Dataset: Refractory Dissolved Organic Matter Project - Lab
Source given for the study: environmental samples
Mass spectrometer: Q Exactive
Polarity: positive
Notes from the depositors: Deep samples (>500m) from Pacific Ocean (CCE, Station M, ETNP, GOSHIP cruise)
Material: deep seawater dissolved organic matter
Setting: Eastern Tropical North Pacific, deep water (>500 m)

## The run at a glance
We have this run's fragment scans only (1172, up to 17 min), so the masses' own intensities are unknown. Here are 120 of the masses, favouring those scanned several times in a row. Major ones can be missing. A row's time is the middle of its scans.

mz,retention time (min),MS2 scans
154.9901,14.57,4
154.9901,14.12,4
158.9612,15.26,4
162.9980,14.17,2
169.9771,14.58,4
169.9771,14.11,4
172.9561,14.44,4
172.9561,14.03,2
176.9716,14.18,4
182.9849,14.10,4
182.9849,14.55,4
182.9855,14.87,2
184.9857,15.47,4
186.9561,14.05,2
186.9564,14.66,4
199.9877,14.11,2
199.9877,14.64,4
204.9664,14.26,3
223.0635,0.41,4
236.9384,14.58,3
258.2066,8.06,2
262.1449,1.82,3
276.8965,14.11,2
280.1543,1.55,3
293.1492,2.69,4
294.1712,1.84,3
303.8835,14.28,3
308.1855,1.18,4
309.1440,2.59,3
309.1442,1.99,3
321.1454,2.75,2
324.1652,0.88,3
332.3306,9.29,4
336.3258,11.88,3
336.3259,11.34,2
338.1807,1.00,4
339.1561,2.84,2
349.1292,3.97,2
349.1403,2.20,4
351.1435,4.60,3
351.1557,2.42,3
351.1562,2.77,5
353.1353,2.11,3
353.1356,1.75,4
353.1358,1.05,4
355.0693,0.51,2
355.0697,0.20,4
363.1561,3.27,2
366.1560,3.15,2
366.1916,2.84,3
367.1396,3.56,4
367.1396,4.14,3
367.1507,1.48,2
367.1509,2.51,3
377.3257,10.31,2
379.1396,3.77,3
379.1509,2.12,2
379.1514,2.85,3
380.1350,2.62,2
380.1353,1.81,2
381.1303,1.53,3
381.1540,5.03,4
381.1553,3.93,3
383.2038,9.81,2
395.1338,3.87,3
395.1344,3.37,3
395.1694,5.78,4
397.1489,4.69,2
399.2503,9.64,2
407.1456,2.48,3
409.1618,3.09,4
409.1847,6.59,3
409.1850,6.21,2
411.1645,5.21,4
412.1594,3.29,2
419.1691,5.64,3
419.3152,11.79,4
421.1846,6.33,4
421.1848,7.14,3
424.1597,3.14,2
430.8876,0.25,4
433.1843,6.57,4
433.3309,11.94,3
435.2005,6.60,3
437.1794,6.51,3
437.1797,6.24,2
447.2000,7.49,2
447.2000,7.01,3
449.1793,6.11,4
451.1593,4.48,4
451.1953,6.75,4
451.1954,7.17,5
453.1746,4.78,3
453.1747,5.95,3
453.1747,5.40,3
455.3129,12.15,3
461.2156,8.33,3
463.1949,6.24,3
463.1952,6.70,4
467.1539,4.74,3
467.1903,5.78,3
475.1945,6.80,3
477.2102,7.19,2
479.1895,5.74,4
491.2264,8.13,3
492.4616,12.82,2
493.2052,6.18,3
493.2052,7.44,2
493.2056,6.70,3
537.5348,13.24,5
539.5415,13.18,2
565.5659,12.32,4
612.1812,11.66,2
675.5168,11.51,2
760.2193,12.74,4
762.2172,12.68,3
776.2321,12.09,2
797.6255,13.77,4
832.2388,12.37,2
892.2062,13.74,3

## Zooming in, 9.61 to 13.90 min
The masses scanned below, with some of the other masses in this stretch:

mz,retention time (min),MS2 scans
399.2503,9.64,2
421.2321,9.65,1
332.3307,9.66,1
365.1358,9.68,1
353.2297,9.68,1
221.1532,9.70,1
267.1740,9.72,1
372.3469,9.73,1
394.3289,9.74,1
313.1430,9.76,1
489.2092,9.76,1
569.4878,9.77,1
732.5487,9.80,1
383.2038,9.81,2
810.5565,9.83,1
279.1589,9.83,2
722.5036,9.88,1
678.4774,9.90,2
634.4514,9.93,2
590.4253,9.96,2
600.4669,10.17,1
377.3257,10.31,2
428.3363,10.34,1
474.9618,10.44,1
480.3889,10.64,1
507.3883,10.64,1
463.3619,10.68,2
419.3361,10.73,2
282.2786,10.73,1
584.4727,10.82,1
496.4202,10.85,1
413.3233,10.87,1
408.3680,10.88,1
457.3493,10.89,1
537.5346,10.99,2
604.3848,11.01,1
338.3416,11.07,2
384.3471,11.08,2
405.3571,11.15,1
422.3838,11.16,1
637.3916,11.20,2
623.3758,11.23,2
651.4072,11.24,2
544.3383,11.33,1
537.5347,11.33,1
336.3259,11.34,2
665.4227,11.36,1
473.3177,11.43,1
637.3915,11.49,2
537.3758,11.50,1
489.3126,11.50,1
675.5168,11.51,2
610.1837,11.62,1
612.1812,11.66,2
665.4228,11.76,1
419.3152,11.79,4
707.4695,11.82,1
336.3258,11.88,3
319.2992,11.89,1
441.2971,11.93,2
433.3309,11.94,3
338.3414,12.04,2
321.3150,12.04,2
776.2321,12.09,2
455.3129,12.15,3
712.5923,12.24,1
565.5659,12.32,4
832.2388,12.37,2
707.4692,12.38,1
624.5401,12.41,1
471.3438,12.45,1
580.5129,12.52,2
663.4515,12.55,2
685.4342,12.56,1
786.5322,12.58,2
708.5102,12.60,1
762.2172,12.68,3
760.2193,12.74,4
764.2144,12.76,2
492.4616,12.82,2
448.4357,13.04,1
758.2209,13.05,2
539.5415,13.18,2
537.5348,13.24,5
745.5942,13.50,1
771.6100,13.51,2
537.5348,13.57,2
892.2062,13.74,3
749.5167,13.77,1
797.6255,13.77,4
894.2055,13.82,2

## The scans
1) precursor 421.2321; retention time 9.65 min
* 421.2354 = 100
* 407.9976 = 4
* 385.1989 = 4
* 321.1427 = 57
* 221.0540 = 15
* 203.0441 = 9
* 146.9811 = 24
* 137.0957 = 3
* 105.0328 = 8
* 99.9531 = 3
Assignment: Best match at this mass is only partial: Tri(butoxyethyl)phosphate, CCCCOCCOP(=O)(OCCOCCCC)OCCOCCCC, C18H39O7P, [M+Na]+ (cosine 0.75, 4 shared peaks). Tentative formulas, best first: C18H39NaO7P+ 0.24. Fragments with one fitting formula: 137.0957 C9H13O+.

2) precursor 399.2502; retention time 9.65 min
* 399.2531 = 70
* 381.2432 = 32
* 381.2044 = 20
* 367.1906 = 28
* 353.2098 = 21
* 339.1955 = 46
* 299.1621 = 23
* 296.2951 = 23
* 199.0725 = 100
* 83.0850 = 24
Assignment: Fragment formulas: 199.0725 C6H16O5P+, 83.0850 C6H11+. Likely Tri(butoxyethyl)phosphate, CCCCOCCOP(=O)(OCCOCCCC)OCCOCCCC or a close isomer (C18H39O7P, [M+H]+).

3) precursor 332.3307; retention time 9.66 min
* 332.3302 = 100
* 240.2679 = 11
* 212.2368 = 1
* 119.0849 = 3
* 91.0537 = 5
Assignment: Peaks explained: 240.2679 C16H34N+, 91.0537 C7H7+. [M]+ of C23H42N; a weak lead is Benzyl-dimethyl-tetradecylammonium, CCCCCCCCCCCCCC[N+](C)(C)Cc1ccccc1 or something close to it. (p = 0.60) Likely class: Benzene and substituted derivatives.

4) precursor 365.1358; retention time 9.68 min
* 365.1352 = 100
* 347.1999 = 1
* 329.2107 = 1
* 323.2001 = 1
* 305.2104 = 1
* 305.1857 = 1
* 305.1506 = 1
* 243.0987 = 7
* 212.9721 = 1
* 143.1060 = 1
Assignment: Assigned ions: 243.0987 C13H16NaO3+, 143.1060 C8H15O2+. Tentative composition C20H22NaO5+. (p = 0.59)

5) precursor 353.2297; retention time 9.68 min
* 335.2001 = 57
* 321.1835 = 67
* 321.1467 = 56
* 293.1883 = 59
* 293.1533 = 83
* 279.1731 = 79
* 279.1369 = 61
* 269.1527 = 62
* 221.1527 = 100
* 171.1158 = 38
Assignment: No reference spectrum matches. No formula scored well. Fragments with one fitting formula: 171.1158 C13H15+.

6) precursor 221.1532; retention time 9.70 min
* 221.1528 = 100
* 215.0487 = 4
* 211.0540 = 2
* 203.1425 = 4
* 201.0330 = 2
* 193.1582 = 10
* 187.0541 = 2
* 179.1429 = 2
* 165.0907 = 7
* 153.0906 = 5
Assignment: Assigned ions: 203.1425 C14H19O+, 193.1582 C13H21O+, 165.0907 C10H13O2+, 153.0906 C9H13O2+. Ion C14H21O2+, likely [M+H]+ of C14H20O2; structure open. (p = 0.88)

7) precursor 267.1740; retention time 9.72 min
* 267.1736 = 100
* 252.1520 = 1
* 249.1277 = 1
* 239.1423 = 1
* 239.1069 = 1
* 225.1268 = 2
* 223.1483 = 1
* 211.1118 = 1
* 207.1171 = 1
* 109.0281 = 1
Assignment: Tentative composition C19H23O+. A better scan would help confirm this. (p = 0.85)

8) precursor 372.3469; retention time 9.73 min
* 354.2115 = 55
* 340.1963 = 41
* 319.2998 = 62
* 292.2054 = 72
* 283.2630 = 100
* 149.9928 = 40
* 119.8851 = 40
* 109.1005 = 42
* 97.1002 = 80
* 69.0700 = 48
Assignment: The ion is C22H46NO3+.

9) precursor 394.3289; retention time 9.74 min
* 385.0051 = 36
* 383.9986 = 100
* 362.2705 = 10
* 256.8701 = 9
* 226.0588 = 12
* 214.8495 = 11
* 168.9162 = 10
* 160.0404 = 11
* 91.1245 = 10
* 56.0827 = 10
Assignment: The ion is C22H45NNaO3+. Another ion of the same compound would help confirm this.

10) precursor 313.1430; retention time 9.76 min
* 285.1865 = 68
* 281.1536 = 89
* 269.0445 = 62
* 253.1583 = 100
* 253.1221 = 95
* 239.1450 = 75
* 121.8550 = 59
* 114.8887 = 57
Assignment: Tentative composition C19H21O4+.

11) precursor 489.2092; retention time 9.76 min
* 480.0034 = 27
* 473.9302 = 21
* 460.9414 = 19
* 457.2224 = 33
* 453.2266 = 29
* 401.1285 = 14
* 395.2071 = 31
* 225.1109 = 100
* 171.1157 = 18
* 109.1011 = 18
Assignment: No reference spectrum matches. No formula scored well. Fragments with one fitting formula: 171.1157 C13H15+, 109.1011 C8H13+.

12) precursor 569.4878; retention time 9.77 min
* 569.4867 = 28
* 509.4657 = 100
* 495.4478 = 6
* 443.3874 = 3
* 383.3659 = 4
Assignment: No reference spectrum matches. Tentative formulas, best first: C33H65N2O5+ 0.39. Precursor loses C2H4O2 to 509.4657.

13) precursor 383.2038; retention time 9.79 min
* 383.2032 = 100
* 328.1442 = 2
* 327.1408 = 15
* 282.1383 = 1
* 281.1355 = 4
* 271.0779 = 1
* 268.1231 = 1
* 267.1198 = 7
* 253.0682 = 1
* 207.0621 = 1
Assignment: [M+Na]+ of C18H32O7, probably Tributyl citrate, CCCCOC(=O)CC(O)(CC(=O)OCCCC)C(=O)OCCCC. (p = 0.86). Likely class: Carboxylic acids and derivatives.
Chance of each structure for C18H32O7 [M+Na]+:
  Tributyl citrate, CCCCOC(=O)CC(O)(CC(=O)OCCCC)C(=O)OCCCC: 0.86
  tris(2-methylpropyl) 2-hydroxypropane-1,2,3-tricarboxylate, CC(C)COC(=O)CC(O)(CC(=O)OCC(C)C)C(=O)OCC(C)C: 0.06
  other: 0.08

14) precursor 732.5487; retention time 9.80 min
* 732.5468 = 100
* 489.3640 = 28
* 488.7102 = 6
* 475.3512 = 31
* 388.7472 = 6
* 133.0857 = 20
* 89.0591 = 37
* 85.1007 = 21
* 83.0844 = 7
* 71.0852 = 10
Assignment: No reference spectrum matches. No formula scored well. Fragments with one fitting formula: 133.0857 C6H13O3+, 89.0591 C4H9O2+, 85.1007 C6H13+, 71.0852 C5H11+.

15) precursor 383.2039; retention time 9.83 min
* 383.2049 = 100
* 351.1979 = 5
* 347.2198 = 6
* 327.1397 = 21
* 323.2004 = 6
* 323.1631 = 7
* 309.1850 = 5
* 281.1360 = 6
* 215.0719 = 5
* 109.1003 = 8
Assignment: Fragment formulas: 327.1397 C14H24NaO7+, 281.1360 C13H22NaO5+, 109.1003 C8H13+. Tentatively Tributyl citrate, CCCCOC(=O)CC(O)(CC(=O)OCCCC)C(=O)OCCCC (C18H32O7, [M+Na]+).

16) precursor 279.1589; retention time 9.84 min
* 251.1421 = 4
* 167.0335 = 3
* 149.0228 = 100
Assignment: [M+H]+ of C16H22O4; a weak lead is Dibutyl phthalate, CCCCOC(=O)c1ccccc1C(=O)OCCCC or something close to it. (p = 0.50) Likely class: Benzene and substituted derivatives.

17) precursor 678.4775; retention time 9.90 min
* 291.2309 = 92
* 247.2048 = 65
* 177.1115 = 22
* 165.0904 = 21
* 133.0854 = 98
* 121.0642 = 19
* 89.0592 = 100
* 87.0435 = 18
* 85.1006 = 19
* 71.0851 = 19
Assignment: Assigned product ions: 291.2309 C19H31O2+, 247.2048 C17H27O+, 133.0854 C6H13O3+, 89.0592 C4H9O2+. [M+NH4]+ of C35H64O11; a weak lead is CCCCCCCCCc1ccc(OCCOCCOCCOCCOCCOCCOCCOCCOCCOCCO)cc1 or something close to it. (p = 0.52).
Chance of each structure for C35H64O11 [M+NH4]+:
  CCCCCCCCCc1ccc(OCCOCCOCCOCCOCCOCCOCCOCCOCCOCCO)cc1: 0.18
  CCCCCCC(C)(C)c1ccc(OCCOCCOCCOCCOCCOCCOCCOCCOCCOCCO)cc1: 0.14
  CC(C)CC(C)CC(C)c1ccc(OCCOCCOCCOCCOCCOCCOCCOCCOCCOCCO)cc1: 0.06
  other: 0.62

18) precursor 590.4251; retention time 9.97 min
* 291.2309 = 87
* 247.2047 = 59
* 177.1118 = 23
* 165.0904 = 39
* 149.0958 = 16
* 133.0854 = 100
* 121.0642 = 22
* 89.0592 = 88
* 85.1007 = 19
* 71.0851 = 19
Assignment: Assigned ions: 291.2309 C19H31O2+, 247.2047 C17H27O+, 165.0904 C10H13O2+, 121.0642 C8H9O+. [M+NH4]+ of C31H56O9; a weak lead is CCCCCCCCCc1ccc(OCCOCCOCCOCCOCCOCCOCCOCCO)cc1 or something close to it. (p = 0.52). Likely class: Phenol ethers.
Chance of each structure for C31H56O9 [M+NH4]+:
  CCCCCCCCCc1ccc(OCCOCCOCCOCCOCCOCCOCCOCCO)cc1: 0.30
  CCCCCCC(C)(C)c1ccc(OCCOCCOCCOCCOCCOCCOCCOCCO)cc1: 0.20
  other: 0.50

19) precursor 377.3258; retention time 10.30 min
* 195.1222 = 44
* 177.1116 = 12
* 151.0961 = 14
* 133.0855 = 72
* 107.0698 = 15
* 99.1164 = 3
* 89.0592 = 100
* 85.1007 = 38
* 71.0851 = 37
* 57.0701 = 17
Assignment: [M+H]+ of C21H44O5; a weak lead is 2-[2-[2-(2-tridecoxyethoxy)ethoxy]ethoxy]ethanol, CCCCCCCCCCCCCOCCOCCOCCOCCO or something close to it. (p = 0.58) Likely class: Organooxygen compounds.

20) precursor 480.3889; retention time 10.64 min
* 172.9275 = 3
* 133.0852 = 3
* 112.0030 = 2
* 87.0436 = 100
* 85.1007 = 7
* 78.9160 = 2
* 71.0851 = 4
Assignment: The ion is best explained as C25H54NO7+.

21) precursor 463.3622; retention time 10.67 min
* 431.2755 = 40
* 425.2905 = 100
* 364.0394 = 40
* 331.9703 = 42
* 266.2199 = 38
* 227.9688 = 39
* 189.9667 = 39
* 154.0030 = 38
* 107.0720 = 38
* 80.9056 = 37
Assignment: Tentative composition C25H51O7+. A better scan would help confirm this.

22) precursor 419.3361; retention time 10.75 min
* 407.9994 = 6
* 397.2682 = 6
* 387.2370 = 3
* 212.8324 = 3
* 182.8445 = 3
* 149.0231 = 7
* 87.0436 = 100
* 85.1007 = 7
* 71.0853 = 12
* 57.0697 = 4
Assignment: Ion C23H47O6+, likely [M+H]+ of C23H46O6; structure open. (p = 0.86).
Chance of each structure for C23H46O6 [M+H]+:
  2-[2-[2-(2-tridecoxyethoxy)ethoxy]ethoxy]ethyl acetate, CCCCCCCCCCCCCOCCOCCOCCOCCOC(C)=O: 0.26
  CCCCOCCOCCOCCOCCCC(=O)OCCC(C)CC(C)(C)C: 0.03
  other: 0.71

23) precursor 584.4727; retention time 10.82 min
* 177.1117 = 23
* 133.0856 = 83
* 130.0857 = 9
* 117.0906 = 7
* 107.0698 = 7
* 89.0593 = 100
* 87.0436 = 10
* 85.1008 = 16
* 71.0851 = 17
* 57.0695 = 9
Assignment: The ion is C30H66NO9+. (p = 0.97) Likely class: Organooxygen compounds.

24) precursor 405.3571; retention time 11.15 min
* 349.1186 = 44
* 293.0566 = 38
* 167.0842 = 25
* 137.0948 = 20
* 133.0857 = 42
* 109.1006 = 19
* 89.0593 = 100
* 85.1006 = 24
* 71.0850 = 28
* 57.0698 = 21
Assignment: Ion C23H49O5+, likely [M+H]+ of C23H48O5; structure open. (p = 0.90) Likely class: Organooxygen compounds. A better scan would help confirm this.

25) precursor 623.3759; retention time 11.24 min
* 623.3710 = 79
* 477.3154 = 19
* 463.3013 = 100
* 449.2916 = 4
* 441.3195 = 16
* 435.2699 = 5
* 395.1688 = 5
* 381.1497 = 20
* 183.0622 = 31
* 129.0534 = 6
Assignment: Ion C32H56NaO10+, likely [M+Na]+ of C32H56O10; structure open. (p = 0.89)

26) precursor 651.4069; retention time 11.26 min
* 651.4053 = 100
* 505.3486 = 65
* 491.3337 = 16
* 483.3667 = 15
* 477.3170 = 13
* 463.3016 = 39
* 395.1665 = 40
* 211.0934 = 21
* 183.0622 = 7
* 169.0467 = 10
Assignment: Tentative composition C34H60NaO10+.

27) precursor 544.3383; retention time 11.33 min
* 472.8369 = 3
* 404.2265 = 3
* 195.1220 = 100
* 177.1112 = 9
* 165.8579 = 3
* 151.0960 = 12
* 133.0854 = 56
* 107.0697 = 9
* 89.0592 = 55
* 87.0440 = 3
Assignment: Tentative composition C28H51NO7P+. This spectrum alone may not be enough to confirm it. (p = 0.64)

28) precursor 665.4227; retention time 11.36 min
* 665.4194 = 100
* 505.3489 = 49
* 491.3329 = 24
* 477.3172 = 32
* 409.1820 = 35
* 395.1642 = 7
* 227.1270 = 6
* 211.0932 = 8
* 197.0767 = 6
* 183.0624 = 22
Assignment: Assigned ions: 477.3172 C26H46NaO6+, 409.1820 C19H30NaO8+. Ion C35H62NaO10+, likely [M+Na]+ of C35H62O10; structure open. (p = 0.96) Likely class: Glycerolipids.

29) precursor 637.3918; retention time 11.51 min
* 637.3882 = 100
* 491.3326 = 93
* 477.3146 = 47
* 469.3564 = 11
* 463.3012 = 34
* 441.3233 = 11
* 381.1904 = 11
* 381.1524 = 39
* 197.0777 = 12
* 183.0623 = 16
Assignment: Ion C33H58NaO10+, likely [M+Na]+ of C33H58O10; structure open. (p = 0.96). Likely class: Glycerolipids.
Chance of each structure for C33H58O10 [M+Na]+:
  CCCCCCCCCCCCCCCC(=O)OCC(COC(=O)CCCCC(=O)OC)OC(=O)CCCCC(=O)OC: 0.19
  other: 0.81

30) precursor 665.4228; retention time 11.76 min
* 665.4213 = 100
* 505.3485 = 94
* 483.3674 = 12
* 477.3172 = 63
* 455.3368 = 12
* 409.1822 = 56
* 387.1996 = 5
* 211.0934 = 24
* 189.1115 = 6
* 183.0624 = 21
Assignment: Fragment formulas: 483.3674 C28H51O6+, 477.3172 C26H46NaO6+, 455.3368 C26H47O6+, 409.1822 C19H30NaO8+, 211.0934 C9H16NaO4+, 183.0624 C7H12NaO4+. Ion C35H62NaO10+, likely [M+Na]+ of C35H62O10; structure open. (p = 0.99) Likely class: Glycerolipids.

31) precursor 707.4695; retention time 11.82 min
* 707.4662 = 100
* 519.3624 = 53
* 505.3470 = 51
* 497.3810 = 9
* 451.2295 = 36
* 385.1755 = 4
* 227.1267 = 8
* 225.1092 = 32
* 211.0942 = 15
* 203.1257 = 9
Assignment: Tentative composition C38H68NaO10+.

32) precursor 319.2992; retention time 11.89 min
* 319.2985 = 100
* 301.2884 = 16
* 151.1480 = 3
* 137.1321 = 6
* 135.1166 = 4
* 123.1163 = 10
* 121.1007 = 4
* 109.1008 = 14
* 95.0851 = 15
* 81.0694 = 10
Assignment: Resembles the [M+H-H2O]+ spectrum of FA 18:2 (m/z 263.2369); the precursor differs by +C4H8. That gives C22H39O+. Suggests C4H8 more (longer chain). The link is tentative.

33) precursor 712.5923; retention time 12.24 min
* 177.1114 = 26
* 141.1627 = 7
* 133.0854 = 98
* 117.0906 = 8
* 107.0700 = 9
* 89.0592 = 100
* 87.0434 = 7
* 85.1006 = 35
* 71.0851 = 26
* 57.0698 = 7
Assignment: Tentative composition C38H82NO10+. (p = 0.58).
Chance of each structure for C38H78O10 [M+NH4]+:
  CCCCCCCCCCOCCOCCOCCOCCOCCOCCOCCOCCOCCOCCCCCCCCCC: 0.20
  CCCCCCCCCCCCCCCCCCCCOCCOCCOCCOCCOCCOCCOCCOCCOCCO (in silico): 0.06
  other: 0.74

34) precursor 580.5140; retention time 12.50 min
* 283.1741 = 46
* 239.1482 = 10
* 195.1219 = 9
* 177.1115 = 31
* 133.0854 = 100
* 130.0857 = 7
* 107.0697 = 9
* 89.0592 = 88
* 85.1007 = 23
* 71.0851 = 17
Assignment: Fragment formulas: 283.1741 C12H27O7+, 85.1007 C6H13+, 71.0851 C5H11+. Ion C32H70NO7+, likely [M+NH4]+ of C32H66O7; structure open. (p = 0.82). Likely class: Organooxygen compounds.
Chance of each structure for C32H66O7 [M+NH4]+:
  CCCCCCCCCCOCCOCCOCCOCCOCCOCCOCCCCCCCCCC: 0.10
  CCCCCCCCCCCCCCCCCCCCOCCOCCOCCOCCOCCOCCO (in silico): 0.10
  other: 0.80

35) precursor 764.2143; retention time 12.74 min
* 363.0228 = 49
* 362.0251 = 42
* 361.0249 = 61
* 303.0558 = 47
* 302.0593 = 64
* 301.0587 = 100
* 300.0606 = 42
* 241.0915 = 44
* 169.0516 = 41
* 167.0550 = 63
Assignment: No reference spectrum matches. No formula scored well.

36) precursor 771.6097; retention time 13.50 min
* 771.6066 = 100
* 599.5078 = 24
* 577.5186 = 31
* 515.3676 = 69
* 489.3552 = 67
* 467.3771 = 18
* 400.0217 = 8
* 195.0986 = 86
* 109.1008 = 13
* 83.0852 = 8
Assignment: Tentative composition C46H84NaO7+.

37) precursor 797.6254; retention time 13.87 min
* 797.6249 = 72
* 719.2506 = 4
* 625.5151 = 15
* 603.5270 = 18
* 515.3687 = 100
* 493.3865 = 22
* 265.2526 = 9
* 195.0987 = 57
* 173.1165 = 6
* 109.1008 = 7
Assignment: Fragments: 515.3687 C30H52NaO5+, 265.2526 C18H33O+, 195.0987 C9H16NaO3+, 109.1008 C8H13+. Ion C48H86NaO7+, likely [M+Na]+ of C48H86O7; structure open. (p = 0.89) Likely class: Glycerolipids.

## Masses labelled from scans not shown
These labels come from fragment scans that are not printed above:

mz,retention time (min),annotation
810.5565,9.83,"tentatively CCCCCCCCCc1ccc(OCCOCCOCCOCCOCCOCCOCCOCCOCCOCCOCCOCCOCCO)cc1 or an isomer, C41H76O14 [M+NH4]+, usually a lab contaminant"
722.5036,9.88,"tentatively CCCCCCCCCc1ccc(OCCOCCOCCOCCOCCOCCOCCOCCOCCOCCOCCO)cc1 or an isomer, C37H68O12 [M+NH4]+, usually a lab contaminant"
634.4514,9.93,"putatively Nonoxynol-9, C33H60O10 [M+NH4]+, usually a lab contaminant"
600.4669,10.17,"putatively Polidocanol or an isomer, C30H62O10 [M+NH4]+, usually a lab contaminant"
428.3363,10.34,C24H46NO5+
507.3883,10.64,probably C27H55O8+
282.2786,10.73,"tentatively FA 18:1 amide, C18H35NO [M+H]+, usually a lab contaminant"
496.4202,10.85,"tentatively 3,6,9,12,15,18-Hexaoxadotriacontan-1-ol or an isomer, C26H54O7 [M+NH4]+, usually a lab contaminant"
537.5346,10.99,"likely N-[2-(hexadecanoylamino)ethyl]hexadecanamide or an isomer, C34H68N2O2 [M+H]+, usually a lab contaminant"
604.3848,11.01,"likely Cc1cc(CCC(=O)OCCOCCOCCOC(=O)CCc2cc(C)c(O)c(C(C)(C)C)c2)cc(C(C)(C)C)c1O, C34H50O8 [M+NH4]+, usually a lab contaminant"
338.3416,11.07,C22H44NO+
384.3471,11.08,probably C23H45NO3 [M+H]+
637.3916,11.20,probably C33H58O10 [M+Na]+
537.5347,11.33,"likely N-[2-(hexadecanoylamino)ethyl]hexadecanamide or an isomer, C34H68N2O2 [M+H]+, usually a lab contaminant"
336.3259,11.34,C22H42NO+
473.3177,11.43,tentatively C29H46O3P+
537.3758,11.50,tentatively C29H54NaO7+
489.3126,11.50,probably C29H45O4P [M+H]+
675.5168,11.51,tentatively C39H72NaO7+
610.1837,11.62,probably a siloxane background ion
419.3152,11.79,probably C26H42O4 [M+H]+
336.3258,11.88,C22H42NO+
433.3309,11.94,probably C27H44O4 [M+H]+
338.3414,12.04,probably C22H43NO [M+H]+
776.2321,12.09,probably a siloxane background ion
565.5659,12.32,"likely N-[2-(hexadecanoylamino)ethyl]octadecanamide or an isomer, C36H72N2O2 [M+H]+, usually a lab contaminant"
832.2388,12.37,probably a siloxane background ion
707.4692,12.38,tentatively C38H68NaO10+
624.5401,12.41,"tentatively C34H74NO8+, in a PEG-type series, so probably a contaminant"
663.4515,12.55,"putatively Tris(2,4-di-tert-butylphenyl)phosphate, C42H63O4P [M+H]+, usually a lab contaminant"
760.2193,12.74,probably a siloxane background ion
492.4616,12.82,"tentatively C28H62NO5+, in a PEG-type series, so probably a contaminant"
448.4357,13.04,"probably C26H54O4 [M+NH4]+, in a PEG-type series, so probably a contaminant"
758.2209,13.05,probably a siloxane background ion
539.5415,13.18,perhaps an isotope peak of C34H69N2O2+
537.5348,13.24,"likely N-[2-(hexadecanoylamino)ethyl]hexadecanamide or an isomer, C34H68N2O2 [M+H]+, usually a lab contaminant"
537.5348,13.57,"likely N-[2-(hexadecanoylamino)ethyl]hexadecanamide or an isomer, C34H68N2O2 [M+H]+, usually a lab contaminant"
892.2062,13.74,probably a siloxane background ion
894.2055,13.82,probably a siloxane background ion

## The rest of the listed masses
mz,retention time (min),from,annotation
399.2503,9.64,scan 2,"likely Tri(butoxyethyl)phosphate or an isomer, C18H39O7P [M+H]+, usually a lab contaminant"
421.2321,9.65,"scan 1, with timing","probably [M+Na]+ of the molecule that gives 399.2503 (likely Tri(butoxyethyl)phosphate or an isomer), usually a lab contaminant"
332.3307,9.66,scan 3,"tentatively Benzyl-dimethyl-tetradecylammonium or an isomer, C23H42N [M]+, usually a lab contaminant"
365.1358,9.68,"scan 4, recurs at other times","tentatively C20H22NaO5+ (perhaps background, or a peak's tail)"
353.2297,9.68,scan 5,unassigned
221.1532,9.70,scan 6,probably C14H20O2 [M+H]+
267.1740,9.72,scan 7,tentatively C19H23O+
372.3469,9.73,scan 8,probably C22H46NO3+
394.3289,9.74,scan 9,probably C22H45NNaO3+
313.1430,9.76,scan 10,tentatively C19H21O4+
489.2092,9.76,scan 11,unassigned
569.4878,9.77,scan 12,unassigned
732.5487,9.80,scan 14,unassigned
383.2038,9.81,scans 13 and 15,"likely Tributyl citrate, C18H32O7 [M+Na]+, usually a lab contaminant"
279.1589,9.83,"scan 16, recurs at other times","tentatively Dibutyl phthalate or an isomer, C16H22O4 [M+H]+, usually a lab contaminant (perhaps background, or a peak's tail)"
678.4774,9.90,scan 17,"tentatively CCCCCCCCCc1ccc(OCCOCCOCCOCCOCCOCCOCCOCCOCCOCCO)cc1 or an isomer, C35H64O11 [M+NH4]+, usually a lab contaminant"
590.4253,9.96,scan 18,"tentatively CCCCCCCCCc1ccc(OCCOCCOCCOCCOCCOCCOCCOCCO)cc1 or an isomer, C31H56O9 [M+NH4]+, usually a lab contaminant"
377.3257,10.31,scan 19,"tentatively 2-[2-[2-(2-tridecoxyethoxy)ethoxy]ethoxy]ethanol or an isomer, C21H44O5 [M+H]+, usually a lab contaminant"
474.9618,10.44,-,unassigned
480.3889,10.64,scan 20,C25H54NO7+
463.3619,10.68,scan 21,tentatively C25H51O7+
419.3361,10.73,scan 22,probably C23H46O6 [M+H]+
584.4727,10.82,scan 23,C30H66NO9+
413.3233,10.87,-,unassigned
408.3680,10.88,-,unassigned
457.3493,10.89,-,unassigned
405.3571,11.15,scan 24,probably C23H48O5 [M+H]+
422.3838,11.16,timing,probably [M+NH4]+ of the molecule that gives 405.3571 (C23H48O5)
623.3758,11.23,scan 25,probably C32H56O10 [M+Na]+
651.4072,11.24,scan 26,tentatively C34H60NaO10+
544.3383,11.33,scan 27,tentatively C28H51NO7P+
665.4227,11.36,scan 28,probably C35H62O10 [M+Na]+
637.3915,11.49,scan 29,probably C33H58O10 [M+Na]+
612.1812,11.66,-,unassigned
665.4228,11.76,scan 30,probably C35H62O10 [M+Na]+
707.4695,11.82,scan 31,tentatively C38H68NaO10+
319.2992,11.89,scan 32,C22H39O+
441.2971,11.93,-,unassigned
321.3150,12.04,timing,probably [M+H-NH3]+ of the molecule that gives 338.3414 (C22H43NO)
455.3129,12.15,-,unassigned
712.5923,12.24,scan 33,"tentatively C38H82NO10+, in a PEG-type series, so probably a contaminant"
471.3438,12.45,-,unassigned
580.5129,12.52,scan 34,"probably C32H66O7 [M+NH4]+, in a PEG-type series, so probably a contaminant"
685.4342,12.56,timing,"probably [M+Na]+ of the molecule that gives 663.4515 (putatively Tris(2,4-di-tert-butylphenyl)phosphate), usually a lab contaminant"
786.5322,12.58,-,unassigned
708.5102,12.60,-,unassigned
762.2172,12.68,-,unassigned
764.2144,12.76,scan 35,unassigned
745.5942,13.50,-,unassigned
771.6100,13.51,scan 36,tentatively C46H84NaO7+
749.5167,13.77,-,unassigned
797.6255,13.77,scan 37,probably C48H86O7 [M+Na]+

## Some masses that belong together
- At 9.64 min, 2 masses probably come from one molecule, likely Tri(butoxyethyl)phosphate or an isomer (C18H39O7P), usually a lab contaminant: 399.2503 [M+H]+ and 421.2321 [M+Na]+.
- At 11.15 min, 2 masses probably come from one molecule, C23H48O5: 405.3571 [M+H]+ and 422.3838 [M+NH4]+.
- At 12.04 min, 2 masses probably come from one molecule, C22H43NO: 338.3414 [M+H]+ and 321.3150 [M+H-NH3]+.
- At 12.55 min, 2 masses probably come from one molecule, putatively Tris(2,4-di-tert-butylphenyl)phosphate (C42H63O4P), usually a lab contaminant: 663.4515 [M+H]+ and 685.4342 [M+Na]+.